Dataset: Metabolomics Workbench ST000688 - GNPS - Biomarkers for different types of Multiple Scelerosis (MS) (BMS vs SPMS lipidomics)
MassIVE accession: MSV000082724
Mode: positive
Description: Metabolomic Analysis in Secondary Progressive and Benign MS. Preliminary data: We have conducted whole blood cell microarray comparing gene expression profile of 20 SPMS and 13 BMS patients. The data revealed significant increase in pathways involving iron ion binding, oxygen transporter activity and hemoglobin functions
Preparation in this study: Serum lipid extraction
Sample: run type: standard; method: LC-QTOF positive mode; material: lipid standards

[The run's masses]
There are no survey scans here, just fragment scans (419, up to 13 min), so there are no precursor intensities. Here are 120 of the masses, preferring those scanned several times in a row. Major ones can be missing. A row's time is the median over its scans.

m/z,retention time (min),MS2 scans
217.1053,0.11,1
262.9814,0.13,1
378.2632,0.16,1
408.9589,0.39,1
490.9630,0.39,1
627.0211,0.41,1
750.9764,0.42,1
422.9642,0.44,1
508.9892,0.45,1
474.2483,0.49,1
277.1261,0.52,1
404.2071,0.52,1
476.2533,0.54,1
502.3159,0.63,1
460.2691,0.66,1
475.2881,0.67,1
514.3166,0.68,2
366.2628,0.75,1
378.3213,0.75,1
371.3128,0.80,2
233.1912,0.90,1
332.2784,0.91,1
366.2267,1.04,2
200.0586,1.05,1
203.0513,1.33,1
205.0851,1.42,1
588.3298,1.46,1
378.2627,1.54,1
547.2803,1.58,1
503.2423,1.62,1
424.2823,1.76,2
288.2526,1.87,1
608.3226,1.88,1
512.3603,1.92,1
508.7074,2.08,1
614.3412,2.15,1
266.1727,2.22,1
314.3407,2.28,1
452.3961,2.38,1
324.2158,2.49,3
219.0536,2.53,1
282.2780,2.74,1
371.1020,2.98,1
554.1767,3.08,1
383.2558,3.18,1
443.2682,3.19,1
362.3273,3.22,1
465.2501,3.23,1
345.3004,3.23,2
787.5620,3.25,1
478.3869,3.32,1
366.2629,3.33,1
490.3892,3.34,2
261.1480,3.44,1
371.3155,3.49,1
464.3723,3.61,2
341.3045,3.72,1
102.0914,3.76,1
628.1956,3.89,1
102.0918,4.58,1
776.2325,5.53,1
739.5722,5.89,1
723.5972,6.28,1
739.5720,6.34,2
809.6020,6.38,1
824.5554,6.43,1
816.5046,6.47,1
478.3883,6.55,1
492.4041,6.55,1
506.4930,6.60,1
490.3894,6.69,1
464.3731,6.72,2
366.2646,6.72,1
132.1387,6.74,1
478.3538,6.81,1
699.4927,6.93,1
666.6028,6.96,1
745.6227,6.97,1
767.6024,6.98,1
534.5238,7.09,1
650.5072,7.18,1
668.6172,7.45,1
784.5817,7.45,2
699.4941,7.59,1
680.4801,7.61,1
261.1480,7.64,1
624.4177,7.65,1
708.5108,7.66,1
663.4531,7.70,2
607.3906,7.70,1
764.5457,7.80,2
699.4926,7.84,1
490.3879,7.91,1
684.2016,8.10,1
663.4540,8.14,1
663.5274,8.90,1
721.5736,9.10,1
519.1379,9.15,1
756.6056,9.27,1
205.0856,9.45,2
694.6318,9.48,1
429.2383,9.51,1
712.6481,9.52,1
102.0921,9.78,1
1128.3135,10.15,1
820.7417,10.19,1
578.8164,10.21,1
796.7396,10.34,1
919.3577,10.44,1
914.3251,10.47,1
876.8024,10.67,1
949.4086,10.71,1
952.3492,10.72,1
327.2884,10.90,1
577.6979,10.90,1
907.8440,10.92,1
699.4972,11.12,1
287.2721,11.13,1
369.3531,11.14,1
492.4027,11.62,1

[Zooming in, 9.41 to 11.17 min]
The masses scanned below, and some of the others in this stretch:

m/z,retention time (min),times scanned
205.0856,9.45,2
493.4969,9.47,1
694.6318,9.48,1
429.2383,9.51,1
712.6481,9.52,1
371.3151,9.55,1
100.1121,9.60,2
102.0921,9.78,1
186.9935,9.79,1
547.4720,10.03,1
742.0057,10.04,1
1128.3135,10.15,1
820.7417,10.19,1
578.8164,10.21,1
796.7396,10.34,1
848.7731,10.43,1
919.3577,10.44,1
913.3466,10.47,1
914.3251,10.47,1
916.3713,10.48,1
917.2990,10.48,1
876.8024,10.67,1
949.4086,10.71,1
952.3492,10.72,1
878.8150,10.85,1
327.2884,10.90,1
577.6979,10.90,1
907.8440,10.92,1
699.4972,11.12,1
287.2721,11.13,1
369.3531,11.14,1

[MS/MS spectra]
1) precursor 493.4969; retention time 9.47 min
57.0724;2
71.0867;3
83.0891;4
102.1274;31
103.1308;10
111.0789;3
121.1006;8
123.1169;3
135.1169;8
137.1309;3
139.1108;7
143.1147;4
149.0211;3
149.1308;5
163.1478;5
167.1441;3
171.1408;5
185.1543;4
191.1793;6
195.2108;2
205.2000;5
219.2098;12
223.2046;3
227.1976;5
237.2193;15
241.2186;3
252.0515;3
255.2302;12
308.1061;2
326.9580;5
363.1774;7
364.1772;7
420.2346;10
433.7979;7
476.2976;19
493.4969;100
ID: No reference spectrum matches. No formula scored well. By mass alone: 163.1478 C12H19+, 135.1169 C10H15+, 123.1169 C9H15+, 121.1006 C9H13+, 102.1274 C6H16N+.

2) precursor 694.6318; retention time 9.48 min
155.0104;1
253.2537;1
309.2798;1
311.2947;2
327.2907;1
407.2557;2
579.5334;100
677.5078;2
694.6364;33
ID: Tentative composition C43H84NO5+. Confidence 0.70.
Fragment ions: 694.6364 C43H84NO5+ precursor; 579.5334 C37H71O4+

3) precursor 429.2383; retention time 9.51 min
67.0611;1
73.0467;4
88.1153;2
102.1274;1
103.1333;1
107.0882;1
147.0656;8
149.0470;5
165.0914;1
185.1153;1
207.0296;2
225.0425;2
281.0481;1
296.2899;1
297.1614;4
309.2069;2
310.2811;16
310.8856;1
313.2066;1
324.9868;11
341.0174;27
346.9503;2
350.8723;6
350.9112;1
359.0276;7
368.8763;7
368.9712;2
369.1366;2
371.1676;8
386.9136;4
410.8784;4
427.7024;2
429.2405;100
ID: Likely siloxane background ion. Confidence 0.95.

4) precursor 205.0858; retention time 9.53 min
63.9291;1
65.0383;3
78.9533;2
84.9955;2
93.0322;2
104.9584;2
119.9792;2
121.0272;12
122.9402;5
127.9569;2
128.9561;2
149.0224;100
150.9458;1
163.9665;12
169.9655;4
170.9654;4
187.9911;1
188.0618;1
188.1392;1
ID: [M+H-H2O]+ of C12H14O4; probably Monobutyl phthalate, CCCCOC(=O)c1ccccc1C(=O)O or a near isomer. Confidence 0.83. Likely class: Benzene and substituted derivatives.
Fragment ions: 149.0224 C8H5O3+ (loss of C4H8); 121.0272 C7H5O2+ (loss of C5H8O)
Possible structures for C12H14O4 [M+H-H2O]+ (probability): Monobutyl phthalate, CCCCOC(=O)c1ccccc1C(=O)O 0.41; something else 0.59

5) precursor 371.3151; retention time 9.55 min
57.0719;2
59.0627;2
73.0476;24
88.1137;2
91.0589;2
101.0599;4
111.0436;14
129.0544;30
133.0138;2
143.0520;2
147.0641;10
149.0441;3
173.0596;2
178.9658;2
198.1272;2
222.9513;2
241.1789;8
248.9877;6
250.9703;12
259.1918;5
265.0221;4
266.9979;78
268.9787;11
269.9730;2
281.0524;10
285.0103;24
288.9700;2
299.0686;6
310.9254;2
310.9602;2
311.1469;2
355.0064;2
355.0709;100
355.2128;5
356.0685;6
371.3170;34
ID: Composition C22H43O4+; not identified further. Some main peaks are unassigned, so the spectrum may be mixed.

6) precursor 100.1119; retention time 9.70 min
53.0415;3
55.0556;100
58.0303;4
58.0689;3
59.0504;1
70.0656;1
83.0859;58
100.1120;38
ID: Composition C6H14N+; not identified further. This scan alone may not settle the call.

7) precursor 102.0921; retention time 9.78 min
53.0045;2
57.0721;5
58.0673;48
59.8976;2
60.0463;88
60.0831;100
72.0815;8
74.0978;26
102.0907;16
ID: Tentative composition C5H12NO+.

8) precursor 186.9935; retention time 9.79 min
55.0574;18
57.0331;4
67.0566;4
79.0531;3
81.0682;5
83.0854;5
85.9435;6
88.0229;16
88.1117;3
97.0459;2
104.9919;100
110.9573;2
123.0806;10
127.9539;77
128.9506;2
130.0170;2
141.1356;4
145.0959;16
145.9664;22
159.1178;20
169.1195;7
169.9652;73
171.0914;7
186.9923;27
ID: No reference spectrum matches. No formula scored well.

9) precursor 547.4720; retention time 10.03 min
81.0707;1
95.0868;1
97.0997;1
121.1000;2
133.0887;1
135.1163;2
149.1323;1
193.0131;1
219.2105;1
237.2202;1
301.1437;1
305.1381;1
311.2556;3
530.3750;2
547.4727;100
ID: Tentative composition C35H63O4+. Confidence 0.85.
Fragment ions: 547.4727 C35H63O4+ precursor; 311.2556 C19H35O3+; 237.2202 C16H29O+; 219.2105 C16H27+; 149.1323 C11H17+; 135.1163 C10H15+; 121.1000 C9H13+; 81.0707 C6H9+

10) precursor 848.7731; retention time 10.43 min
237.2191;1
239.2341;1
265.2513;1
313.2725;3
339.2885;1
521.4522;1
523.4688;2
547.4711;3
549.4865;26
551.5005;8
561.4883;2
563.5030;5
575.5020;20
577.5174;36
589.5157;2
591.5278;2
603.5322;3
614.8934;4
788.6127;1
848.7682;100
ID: [M+NH4]+ of TG 50:2, C53H98O6 (rule-based lipid annotation).
Fragment ions: 848.7682 C53H102NO6+ precursor; 603.5322 C39H71O4+; 589.5157 C38H69O4+; 577.5174 C37H69O4+; 575.5020 C37H67O4+; 563.5030 C36H67O4+; 561.4883 C36H65O4+; 551.5005 C35H67O4+; 549.4865 C35H65O4+; 547.4711 C35H63O4+; 523.4688 C33H63O4+; 339.2885 C21H39O3+; 313.2725 C19H37O3+

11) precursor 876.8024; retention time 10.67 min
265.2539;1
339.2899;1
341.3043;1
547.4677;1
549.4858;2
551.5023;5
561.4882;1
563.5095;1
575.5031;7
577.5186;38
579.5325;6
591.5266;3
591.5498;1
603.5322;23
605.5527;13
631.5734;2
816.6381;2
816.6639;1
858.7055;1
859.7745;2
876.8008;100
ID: Level 3: TG 52:2 | C55H102O6 | [M+NH4]+.
Fragment ions: 876.8008 C55H106NO6+ precursor; 859.7745 C55H103O6+ (loss of NH3); 605.5527 C39H73O4+; 603.5322 C39H71O4+; 579.5325 C37H71O4+; 577.5186 C37H69O4+; 575.5031 C37H67O4+; 551.5023 C35H67O4+; 549.4858 C35H65O4+

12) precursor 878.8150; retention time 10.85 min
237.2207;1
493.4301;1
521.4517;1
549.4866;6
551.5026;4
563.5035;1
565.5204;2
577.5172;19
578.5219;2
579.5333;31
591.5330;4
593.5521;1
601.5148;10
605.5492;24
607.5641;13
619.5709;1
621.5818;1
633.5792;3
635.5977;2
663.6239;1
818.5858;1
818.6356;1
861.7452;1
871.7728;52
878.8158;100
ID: [M+NH4]+ of TG 52:1, C55H104O6 (rule-based lipid annotation).
Fragment ions: 878.8158 C55H108NO6+ precursor; 635.5977 C41H79O4+; 633.5792 C41H77O4+; 607.5641 C39H75O4+; 605.5492 C39H73O4+; 591.5330 C38H71O4+; 579.5333 C37H71O4+; 577.5172 C37H69O4+; 551.5026 C35H67O4+; 549.4866 C35H65O4+

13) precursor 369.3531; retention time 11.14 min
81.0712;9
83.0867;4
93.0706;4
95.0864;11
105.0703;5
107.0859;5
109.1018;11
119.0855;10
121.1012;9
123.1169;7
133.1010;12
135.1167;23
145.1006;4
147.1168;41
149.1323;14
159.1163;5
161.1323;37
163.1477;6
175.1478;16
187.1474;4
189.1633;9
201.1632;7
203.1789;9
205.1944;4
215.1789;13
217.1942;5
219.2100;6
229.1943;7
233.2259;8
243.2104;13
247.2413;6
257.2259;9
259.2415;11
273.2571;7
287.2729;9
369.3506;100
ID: Composition C27H45+; not identified further. Confidence 1.00.
Fragment ions: 369.3506 C27H45+ precursor; 287.2729 C21H35+ (loss of C6H10); 273.2571 C20H33+ (loss of C7H12); 259.2415 C19H31+; 257.2259 C19H29+; 247.2413 C18H31+; 243.2104 C18H27+; 233.2259 C17H29+; 229.1943 C17H25+; 219.2100 C16H27+; 217.1942 C16H25+; 215.1789 C16H23+; 205.1944 C15H25+; 203.1789 C15H23+; 201.1632 C15H21+; 189.1633 C14H21+; 187.1474 C14H19+; 175.1478 C13H19+; 163.1477 C12H19+; 161.1323 C12H17+; 159.1163 C12H15+; 149.1323 C11H17+; 147.1168 C11H15+; 145.1006 C11H13+; 135.1167 C10H15+; 133.1010 C10H13+; 123.1169 C9H15+; 121.1012 C9H13+; 119.0855 C9H11+; 109.1018 C8H13+; 107.0859 C8H11+; 105.0703 C8H9+; 95.0864 C7H11+; 93.0706 C7H9+

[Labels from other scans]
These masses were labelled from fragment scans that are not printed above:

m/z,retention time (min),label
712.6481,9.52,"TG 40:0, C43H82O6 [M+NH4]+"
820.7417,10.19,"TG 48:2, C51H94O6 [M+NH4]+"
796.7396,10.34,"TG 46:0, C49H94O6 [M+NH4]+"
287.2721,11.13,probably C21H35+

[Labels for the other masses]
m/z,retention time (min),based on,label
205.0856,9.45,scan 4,"likely Monobutyl phthalate or an isomer, C12H14O4 [M+H-H2O]+, usually a lab contaminant"
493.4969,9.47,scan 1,unassigned
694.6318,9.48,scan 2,tentatively C43H84NO5+
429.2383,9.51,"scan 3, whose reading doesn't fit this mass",unassigned
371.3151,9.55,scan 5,probably C22H43O4+ (the spectrum may be mixed)
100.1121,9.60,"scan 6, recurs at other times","probably C6H14N+ (perhaps background, or a peak's tail)"
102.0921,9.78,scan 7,tentatively C5H12NO+
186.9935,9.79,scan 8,unassigned
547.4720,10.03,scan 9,tentatively C35H63O4+
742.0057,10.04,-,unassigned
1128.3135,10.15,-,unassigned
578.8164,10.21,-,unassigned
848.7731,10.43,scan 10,"TG 50:2, C53H98O6 [M+NH4]+"
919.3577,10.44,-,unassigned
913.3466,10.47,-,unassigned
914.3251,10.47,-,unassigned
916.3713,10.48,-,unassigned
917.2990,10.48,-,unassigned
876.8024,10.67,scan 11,"TG 52:2, C55H102O6 [M+NH4]+"
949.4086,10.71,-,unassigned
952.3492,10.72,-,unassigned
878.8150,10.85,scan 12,"TG 52:1, C55H104O6 [M+NH4]+"
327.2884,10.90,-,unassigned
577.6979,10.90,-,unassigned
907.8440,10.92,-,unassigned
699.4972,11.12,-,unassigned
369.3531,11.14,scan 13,C27H45+